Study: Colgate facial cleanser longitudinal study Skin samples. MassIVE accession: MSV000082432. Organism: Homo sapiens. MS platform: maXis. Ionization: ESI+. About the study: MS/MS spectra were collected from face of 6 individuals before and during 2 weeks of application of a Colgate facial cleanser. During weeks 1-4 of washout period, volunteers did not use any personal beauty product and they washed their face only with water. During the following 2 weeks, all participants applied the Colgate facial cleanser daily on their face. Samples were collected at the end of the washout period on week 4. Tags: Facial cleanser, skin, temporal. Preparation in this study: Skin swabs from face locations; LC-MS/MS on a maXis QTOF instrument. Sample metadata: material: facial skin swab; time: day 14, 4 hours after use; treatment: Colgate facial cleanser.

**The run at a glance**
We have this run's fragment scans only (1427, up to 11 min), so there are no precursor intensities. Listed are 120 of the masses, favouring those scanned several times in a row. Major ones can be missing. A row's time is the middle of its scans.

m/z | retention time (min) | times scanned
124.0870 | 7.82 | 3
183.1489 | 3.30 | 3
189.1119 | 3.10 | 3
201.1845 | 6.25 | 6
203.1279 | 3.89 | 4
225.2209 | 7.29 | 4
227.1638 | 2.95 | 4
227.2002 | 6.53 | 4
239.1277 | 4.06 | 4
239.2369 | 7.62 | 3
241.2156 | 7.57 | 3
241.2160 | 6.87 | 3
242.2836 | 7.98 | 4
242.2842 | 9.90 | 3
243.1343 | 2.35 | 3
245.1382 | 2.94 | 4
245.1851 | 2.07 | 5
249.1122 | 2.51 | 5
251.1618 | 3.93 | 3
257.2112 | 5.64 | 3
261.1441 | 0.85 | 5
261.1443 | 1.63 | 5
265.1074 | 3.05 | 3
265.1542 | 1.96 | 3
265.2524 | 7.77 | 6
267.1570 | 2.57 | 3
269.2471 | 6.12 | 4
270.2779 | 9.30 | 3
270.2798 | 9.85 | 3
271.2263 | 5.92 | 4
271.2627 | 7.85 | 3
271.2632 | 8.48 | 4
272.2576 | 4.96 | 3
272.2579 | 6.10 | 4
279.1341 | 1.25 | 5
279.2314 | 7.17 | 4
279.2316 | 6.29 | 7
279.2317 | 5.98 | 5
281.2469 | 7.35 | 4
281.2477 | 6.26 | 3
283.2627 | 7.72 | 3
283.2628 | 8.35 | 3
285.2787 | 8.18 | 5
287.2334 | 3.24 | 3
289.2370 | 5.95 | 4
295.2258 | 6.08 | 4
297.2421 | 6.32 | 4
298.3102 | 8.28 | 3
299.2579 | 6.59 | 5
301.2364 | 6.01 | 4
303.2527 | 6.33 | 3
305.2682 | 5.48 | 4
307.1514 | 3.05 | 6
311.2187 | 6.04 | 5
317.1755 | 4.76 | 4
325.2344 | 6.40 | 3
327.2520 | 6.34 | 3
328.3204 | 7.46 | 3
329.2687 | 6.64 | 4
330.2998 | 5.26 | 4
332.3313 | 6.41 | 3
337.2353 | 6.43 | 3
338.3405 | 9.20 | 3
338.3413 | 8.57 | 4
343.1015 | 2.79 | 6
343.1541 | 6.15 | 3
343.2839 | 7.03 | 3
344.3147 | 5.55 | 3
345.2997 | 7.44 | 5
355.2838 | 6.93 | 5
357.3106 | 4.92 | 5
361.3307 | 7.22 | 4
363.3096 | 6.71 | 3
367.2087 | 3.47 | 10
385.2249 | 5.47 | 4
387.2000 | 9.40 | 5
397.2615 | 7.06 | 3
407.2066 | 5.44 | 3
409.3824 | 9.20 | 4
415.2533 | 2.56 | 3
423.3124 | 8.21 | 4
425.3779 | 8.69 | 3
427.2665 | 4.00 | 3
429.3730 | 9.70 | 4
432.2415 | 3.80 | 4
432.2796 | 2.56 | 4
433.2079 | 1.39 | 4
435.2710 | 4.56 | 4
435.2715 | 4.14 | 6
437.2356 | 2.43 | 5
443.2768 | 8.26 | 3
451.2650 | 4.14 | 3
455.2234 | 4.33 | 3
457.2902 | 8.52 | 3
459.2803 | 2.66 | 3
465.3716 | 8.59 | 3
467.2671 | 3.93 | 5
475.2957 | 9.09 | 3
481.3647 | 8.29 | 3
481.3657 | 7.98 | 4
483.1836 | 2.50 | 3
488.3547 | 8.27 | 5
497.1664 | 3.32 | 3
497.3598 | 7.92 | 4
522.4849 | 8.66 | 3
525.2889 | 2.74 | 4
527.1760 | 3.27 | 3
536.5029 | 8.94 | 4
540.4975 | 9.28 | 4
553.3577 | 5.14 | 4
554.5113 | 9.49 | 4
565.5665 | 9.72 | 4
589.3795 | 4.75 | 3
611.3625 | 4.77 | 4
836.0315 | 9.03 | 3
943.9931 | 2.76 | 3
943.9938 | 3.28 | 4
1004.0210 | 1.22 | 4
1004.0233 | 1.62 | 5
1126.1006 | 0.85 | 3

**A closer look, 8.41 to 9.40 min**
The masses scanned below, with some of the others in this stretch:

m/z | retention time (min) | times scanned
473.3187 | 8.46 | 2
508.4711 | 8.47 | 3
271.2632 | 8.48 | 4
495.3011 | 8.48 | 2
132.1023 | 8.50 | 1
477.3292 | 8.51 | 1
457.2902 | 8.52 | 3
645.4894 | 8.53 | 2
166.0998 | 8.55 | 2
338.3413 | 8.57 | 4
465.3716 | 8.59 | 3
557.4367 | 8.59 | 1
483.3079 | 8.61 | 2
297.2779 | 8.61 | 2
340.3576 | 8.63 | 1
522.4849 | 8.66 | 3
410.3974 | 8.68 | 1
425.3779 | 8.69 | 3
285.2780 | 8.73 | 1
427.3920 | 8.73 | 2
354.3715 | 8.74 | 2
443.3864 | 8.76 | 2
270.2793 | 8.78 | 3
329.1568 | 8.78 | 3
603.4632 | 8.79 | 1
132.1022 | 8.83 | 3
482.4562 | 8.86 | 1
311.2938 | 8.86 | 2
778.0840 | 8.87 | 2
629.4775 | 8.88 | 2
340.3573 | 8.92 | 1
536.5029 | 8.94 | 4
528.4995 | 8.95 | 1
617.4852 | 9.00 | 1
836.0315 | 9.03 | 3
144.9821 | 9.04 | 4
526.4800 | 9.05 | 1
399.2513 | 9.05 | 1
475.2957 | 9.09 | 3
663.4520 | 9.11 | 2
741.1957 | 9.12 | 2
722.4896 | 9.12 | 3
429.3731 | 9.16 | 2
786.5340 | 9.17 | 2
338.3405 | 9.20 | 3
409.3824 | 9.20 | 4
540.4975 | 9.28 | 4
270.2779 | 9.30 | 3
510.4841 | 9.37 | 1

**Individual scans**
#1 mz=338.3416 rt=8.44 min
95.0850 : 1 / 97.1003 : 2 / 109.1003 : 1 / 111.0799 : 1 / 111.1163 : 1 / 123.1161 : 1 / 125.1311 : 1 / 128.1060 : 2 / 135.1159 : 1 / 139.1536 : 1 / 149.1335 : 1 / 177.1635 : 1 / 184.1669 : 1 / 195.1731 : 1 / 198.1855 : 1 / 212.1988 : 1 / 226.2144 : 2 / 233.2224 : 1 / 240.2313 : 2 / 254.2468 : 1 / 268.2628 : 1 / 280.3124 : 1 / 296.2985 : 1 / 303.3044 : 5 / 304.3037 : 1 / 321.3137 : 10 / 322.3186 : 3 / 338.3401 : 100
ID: [M+H]+ of FA 22:1 amide, C22H43NO.
Peak assignments: 338.3401: C22H44NO+ (precursor); 321.3137: C22H41O+; 303.3044: C22H39+; 268.2628: C17H34NO+; 254.2468: C16H32NO+; 240.2313: C15H30NO+; 226.2144: C14H28NO+; 212.1988: C13H26NO+; 198.1855: C12H24NO+; 195.1731: C13H23O+; 177.1635: C13H21+; 135.1159: C10H15+; 128.1060: C7H14NO+; 125.1311: C9H17+; 123.1161: C9H15+; 111.1163: C8H15+; 111.0799: C7H11O+; 109.1003: C8H13+; 97.1003: C7H13+; 95.0850: C7H11+

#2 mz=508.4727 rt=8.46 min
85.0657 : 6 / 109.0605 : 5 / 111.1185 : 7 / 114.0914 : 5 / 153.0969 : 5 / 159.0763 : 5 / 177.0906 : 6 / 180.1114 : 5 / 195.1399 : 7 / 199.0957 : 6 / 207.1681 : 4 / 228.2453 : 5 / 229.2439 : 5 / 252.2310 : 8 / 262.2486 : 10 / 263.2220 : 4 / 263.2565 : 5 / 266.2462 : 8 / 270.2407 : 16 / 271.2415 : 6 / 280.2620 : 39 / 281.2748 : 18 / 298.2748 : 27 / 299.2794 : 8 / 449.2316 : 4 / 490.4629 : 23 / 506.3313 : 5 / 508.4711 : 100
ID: Tentative composition C32H62NO3+.
Peak assignments: 508.4711: C32H62NO3+ (precursor); 490.4629: C32H60NO2+; 298.2748: C18H36NO2+; 280.2620: C18H34NO+; 270.2407: C16H32NO2+; 266.2462: C17H32NO+; 252.2310: C16H30NO+; 177.0906: C11H13O2+; 114.0914: C6H12NO+; 85.0657: C5H9O+

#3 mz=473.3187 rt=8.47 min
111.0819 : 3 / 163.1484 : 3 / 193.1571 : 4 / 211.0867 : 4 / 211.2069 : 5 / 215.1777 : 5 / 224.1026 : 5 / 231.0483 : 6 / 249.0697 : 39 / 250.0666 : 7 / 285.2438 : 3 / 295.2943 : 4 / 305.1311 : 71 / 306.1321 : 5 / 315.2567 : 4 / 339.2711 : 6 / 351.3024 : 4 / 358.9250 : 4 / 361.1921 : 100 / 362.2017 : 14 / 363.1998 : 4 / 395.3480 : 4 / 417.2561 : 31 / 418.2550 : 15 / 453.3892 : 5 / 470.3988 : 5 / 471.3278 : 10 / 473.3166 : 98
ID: Likely formula C29H45O3P ([M+H]+, ion C29H46O3P+).
Peak assignments: 473.3166: C29H46O3P+ (precursor); 417.2561: C25H38O3P+; 361.1921: C21H30O3P+; 305.1311: C17H22O3P+; 215.1777: C16H23+
Possible structures for C29H45O3P [M+H]+ (probability): CC(C)(C)c1ccc(OP(C)(=O)Oc2ccc(C(C)(C)C)cc2C(C)(C)C)c(C(C)(C)C)c1 (0.25); bis(2,4-ditert-butylphenyl) methyl phosphite, COP(Oc1ccc(C(C)(C)C)cc1C(C)(C)C)Oc1ccc(C(C)(C)C)cc1C(C)(C)C (0.14); Cc1cc(C(C)(C)C)c(OP(O)Oc2ccc(C(C)(C)C)cc2C(C)(C)C)c(C(C)(C)C)c1 (0.11); not listed (0.50)

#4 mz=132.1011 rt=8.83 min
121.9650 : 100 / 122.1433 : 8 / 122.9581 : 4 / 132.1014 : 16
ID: The ion is C6H14NO2+. This scan alone may not settle the call. Some main peaks are unassigned, so the spectrum may be mixed.

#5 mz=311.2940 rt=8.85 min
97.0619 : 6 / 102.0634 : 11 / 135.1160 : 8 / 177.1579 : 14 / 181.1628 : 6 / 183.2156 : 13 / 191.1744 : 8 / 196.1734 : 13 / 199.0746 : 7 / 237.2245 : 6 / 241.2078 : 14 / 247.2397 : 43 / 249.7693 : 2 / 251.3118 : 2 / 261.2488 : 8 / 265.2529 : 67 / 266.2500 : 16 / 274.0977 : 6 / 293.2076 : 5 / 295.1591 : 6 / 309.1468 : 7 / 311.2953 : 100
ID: A weak lead: FA 18:1 ethyl ester, C20H38O2, [M+H]+.
Peak assignments: 311.2953: C20H39O2+ (precursor); 265.2529: C18H33O+; 247.2397: C18H31+; 135.1160: C10H15+

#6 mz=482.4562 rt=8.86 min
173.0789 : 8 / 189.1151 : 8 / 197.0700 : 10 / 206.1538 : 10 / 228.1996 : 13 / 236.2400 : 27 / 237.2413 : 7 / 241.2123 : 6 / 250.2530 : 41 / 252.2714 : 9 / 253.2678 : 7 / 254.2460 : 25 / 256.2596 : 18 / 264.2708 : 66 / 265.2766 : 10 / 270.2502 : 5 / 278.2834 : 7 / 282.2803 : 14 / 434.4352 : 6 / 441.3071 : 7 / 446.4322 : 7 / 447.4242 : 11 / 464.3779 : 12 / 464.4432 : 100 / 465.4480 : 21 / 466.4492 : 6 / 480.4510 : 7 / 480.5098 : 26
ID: ceramide; Cer 30:1;O2; C30H59NO3; [M+H]+.
Peak assignments: 464.4432: C30H58NO2+; 446.4322: C30H56NO+; 434.4352: C29H56NO+; 282.2803: C18H36NO+; 278.2834: C19H36N+; 254.2460: C16H32NO+; 250.2530: C17H32N+; 206.1538: C13H20NO+

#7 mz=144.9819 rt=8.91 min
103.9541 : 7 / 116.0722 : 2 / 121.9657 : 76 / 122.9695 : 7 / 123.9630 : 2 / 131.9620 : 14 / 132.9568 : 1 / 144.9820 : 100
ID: Tentative composition C5H2N2NaS+. This scan alone may not settle the call.

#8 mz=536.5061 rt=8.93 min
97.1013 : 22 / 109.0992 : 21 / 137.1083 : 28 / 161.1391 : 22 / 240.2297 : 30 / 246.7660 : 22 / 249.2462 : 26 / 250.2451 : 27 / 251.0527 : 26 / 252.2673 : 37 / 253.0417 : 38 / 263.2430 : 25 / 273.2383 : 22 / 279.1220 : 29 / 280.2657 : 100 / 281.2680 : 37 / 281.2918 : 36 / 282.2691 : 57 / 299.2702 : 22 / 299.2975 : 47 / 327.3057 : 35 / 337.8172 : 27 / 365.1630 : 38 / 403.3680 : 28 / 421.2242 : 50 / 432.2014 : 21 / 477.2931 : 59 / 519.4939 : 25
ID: Tentative composition C34H66NO3+. This scan alone may not settle the call. Some main peaks are unassigned, so the spectrum may be mixed.

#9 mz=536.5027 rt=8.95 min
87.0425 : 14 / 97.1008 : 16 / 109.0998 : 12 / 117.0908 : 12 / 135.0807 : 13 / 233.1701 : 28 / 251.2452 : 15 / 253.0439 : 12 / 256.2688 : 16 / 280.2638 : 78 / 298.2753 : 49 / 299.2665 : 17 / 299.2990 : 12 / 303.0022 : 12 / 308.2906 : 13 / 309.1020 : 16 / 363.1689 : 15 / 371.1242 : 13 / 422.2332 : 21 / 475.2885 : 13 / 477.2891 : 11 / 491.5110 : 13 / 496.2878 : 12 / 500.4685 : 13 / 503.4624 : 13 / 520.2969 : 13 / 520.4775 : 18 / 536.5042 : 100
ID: Tentative composition C34H66NO3+.

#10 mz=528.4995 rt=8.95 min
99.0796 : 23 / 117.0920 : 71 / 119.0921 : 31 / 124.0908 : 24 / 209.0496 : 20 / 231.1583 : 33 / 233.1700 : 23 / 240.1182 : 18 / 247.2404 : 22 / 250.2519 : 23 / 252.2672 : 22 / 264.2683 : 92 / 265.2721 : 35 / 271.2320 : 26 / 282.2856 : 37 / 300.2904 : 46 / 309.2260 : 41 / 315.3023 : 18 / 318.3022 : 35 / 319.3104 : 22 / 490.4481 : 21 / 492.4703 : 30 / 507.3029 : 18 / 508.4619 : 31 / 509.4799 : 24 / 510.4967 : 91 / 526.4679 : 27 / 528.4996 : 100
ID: Tentative composition C32H66NO4+.

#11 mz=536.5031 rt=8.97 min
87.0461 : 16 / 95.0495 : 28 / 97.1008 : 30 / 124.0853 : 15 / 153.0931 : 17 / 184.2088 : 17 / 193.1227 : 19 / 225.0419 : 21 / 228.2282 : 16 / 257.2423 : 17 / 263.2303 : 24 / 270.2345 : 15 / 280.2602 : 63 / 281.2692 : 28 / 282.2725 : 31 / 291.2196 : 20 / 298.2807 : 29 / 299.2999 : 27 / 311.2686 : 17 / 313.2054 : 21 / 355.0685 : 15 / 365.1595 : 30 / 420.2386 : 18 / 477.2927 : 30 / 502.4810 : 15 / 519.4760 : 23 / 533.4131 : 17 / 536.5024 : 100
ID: Tentative composition C34H66NO3+. Some main peaks are unassigned, so the spectrum may be mixed.

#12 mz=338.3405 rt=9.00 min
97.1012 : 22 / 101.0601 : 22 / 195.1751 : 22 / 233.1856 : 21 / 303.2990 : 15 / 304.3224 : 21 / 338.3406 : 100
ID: Tentative composition C22H44NO+.

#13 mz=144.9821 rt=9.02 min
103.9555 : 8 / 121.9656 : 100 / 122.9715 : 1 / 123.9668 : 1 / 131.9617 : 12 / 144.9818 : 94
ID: Reads as inorganic or metal-containing ion.

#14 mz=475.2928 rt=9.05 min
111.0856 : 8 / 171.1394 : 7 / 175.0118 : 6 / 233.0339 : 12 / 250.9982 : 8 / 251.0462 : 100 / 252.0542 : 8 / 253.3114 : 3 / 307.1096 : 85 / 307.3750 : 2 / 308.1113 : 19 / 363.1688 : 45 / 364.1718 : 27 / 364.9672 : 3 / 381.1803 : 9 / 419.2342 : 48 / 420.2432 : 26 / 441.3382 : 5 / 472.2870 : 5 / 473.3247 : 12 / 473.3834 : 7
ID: Tentatively bis(2,4-ditert-butylphenyl) hydrogen phosphate, CC(C)(C)c1ccc(OP(=O)(O)Oc2ccc(C(C)(C)C)cc2C(C)(C)C)c(C(C)(C)C)c1 (C28H43O4P, [M+H]+).
Peak assignments: 419.2342: C24H36O4P+; 363.1688: C20H28O4P+; 307.1096: C16H20O4P+; 251.0462: C12H12O4P+; 233.0339: C12H10O3P+
Possible structures for C28H43O4P [M+H]+ (probability): bis(2,4-ditert-butylphenyl) hydrogen phosphate, CC(C)(C)c1ccc(OP(=O)(O)Oc2ccc(C(C)(C)C)cc2C(C)(C)C)c(C(C)(C)C)c1 (0.55); not listed (0.45)

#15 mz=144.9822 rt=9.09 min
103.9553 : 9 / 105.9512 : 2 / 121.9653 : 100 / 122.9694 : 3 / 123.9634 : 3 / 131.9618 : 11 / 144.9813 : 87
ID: Tentative composition C5H2N2NaS+. This scan alone may not settle the call. Some main peaks are unassigned, so the spectrum may be mixed.

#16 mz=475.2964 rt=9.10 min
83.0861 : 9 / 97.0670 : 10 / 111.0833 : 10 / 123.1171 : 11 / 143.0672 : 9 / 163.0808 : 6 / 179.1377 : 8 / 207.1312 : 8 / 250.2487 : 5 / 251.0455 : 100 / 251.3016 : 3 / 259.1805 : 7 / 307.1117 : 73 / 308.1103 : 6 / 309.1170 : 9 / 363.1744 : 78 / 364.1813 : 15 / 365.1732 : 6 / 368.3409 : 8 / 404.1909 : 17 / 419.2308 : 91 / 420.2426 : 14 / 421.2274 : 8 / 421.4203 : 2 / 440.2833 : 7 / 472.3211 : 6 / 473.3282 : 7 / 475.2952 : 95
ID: Tentatively bis(2,4-ditert-butylphenyl) hydrogen phosphate, CC(C)(C)c1ccc(OP(=O)(O)Oc2ccc(C(C)(C)C)cc2C(C)(C)C)c(C(C)(C)C)c1 (C28H43O4P, [M+H]+). This scan alone may not settle the call.
Peak assignments: 475.2952: C28H44O4P+ (precursor); 419.2308: C24H36O4P+; 251.0455: C12H12O4P+; 123.1171: C9H15+; 83.0861: C6H11+
Possible structures for C28H43O4P [M+H]+ (probability): bis(2,4-ditert-butylphenyl) hydrogen phosphate, CC(C)(C)c1ccc(OP(=O)(O)Oc2ccc(C(C)(C)C)cc2C(C)(C)C)c(C(C)(C)C)c1 (0.53); bis(3,5-ditert-butylphenyl) hydrogen phosphate, CC(C)(C)c1cc(OP(=O)(O)Oc2cc(C(C)(C)C)cc(C(C)(C)C)c2)cc(C(C)(C)C)c1 (0.03); not listed (0.44)

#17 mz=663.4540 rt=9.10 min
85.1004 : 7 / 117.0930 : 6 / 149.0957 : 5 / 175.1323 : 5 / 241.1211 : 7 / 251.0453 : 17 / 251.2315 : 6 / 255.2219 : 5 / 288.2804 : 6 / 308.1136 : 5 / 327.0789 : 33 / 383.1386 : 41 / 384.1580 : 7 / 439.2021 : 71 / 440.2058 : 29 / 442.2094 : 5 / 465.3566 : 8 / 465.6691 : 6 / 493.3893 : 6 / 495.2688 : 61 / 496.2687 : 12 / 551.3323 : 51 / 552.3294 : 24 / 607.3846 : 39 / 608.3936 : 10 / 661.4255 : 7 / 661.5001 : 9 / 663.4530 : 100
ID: [M+H]+ of C42H63O4P, probably Tris(2,4-di-tert-butylphenyl)phosphate, CC(C)(C)c1ccc(OP(=O)(Oc2ccc(C(C)(C)C)cc2C(C)(C)C)Oc2ccc(C(C)(C)C)cc2C(C)(C)C)c(C(C)(C)C)c1.

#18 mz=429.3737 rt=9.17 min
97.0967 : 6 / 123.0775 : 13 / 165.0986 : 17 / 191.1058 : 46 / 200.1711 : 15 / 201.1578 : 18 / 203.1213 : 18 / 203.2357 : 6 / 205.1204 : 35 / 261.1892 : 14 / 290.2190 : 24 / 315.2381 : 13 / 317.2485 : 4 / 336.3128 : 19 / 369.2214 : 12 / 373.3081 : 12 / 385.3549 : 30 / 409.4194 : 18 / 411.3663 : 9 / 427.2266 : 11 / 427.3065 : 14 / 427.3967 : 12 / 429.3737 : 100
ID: Tentative composition C29H49O2+. This scan alone may not settle the call.

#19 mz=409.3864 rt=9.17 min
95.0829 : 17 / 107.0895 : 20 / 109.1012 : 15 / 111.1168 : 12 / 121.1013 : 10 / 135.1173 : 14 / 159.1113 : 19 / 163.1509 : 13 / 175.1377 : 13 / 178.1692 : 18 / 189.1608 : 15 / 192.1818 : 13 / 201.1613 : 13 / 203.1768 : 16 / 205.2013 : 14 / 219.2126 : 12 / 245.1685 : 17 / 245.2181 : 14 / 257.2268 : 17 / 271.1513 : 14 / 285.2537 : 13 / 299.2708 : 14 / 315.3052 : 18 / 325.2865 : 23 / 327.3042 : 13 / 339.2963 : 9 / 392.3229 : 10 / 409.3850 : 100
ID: Small ions: 135.1173 C10H15+, 121.1013 C9H13+, 111.1168 C8H15+, 109.1012 C8H13+. No confident formula. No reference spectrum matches.

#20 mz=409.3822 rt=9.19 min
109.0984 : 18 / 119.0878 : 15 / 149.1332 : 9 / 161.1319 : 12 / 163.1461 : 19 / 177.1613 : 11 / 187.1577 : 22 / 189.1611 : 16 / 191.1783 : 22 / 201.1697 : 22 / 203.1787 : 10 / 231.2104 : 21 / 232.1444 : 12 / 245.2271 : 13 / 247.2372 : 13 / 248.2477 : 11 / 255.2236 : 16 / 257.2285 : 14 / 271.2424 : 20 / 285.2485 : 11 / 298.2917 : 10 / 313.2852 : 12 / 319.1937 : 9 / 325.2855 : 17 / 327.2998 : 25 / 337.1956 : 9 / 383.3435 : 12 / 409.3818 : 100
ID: Tentative composition C30H49+. This scan alone may not settle the call.

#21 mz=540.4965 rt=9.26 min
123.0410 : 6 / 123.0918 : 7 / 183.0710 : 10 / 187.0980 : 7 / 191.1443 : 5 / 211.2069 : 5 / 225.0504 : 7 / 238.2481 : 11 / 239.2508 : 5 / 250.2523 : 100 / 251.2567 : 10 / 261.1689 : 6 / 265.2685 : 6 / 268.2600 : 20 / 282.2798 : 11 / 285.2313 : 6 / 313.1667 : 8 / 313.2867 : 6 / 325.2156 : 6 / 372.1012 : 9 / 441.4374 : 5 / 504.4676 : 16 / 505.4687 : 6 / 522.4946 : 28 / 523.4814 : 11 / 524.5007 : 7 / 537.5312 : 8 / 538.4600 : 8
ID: The ion is C33H66NO4+.
Peak assignments: 282.2798: C18H36NO+; 250.2523: C17H32N+

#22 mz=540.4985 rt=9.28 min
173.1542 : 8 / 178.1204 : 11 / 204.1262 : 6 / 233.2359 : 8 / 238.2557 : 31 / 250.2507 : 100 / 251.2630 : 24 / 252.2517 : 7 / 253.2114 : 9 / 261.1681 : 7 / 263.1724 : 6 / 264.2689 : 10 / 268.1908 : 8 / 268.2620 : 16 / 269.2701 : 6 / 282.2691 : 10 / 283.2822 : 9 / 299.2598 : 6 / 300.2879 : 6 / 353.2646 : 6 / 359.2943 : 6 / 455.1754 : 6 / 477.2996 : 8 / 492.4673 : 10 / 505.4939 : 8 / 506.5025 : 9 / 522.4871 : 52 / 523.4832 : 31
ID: The ion is C33H66NO4+.
Peak assignments: 522.4871: C33H64NO3+; 300.2879: C18H38NO2+; 299.2598: C18H35O3+; 268.2620: C17H34NO+; 268.1908: C15H26NO3+; 264.2689: C18H34N+; 250.2507: C17H32N+; 173.1542: C10H21O2+

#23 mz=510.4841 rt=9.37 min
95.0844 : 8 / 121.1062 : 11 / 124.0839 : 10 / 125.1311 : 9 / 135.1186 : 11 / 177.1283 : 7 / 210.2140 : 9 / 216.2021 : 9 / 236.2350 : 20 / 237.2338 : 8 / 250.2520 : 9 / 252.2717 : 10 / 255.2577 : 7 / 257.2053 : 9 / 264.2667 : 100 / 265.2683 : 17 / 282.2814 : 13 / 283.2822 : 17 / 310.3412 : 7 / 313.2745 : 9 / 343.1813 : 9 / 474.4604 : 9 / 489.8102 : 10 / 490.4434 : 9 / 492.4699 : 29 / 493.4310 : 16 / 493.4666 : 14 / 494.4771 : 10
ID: The fragments point to ceramide: Cer 18:1;O2/14:0, C32H63NO3, [M+H]+. Double-bond positions are not determined.
Peak assignments: 313.2745: C19H37O3+; 264.2667: C18H34N+; 250.2520: C17H32N+; 236.2350: C16H30N+; 177.1283: C12H17O+; 125.1311: C9H17+; 95.0844: C7H11+

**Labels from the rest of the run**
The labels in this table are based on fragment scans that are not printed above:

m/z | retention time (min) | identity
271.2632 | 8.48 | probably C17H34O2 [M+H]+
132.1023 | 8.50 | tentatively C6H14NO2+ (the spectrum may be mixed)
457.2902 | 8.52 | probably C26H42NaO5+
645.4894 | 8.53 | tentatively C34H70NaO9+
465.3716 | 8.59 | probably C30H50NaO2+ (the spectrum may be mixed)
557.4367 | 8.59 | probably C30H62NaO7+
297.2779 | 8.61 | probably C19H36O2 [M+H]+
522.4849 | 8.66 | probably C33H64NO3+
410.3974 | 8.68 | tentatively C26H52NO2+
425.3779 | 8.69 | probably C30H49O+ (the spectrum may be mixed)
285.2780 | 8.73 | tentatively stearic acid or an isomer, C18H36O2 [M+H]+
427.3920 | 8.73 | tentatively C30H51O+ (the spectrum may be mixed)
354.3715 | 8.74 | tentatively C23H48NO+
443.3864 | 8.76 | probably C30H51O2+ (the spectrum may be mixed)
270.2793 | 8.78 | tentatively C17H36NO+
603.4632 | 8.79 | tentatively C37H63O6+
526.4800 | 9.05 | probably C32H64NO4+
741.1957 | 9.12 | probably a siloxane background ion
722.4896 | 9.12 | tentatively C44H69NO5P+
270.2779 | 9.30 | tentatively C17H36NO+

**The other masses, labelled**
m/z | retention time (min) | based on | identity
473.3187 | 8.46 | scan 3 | probably C29H45O3P [M+H]+
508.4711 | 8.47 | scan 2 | tentatively C32H62NO3+
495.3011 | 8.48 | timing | probably [M+Na]+ of the molecule that gives 473.3187 (C29H45O3P)
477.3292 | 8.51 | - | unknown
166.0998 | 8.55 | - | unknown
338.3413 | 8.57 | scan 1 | FA 22:1 amide, C22H43NO [M+H]+, usually a lab contaminant
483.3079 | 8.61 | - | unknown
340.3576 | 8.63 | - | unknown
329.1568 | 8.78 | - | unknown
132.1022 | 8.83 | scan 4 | probably C6H14NO2+ (the spectrum may be mixed)
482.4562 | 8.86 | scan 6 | Cer 30:1;O2, C30H59NO3 [M+H]+
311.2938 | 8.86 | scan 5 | tentatively FA 18:1 ethyl ester, C20H38O2 [M+H]+
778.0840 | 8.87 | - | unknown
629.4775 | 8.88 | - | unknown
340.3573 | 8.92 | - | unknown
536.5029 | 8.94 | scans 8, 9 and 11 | tentatively C34H66NO3+ (the spectrum may be mixed)
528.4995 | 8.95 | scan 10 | tentatively C32H66NO4+
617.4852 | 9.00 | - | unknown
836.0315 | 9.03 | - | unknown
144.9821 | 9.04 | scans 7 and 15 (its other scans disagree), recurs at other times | tentatively C5H2N2NaS+ (perhaps background, or a peak's tail)
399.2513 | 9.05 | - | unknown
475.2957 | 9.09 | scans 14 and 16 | tentatively bis(2,4-ditert-butylphenyl) hydrogen phosphate, C28H43O4P [M+H]+, usually a lab contaminant
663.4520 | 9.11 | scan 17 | likely Tris(2,4-di-tert-butylphenyl)phosphate, C42H63O4P [M+H]+, usually a lab contaminant
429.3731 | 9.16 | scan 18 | tentatively C29H49O2+
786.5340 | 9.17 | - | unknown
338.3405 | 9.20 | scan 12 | tentatively C22H44NO+
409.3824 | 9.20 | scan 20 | tentatively C30H49+
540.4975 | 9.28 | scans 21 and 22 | C33H66NO4+
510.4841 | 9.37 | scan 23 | Cer 18:1;O2/14:0, C32H63NO3 [M+H]+

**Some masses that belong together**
- At 8.46 min, 2 masses probably come from one molecule, C29H45O3P: 473.3187 [M+H]+ and 495.3011 [M+Na]+.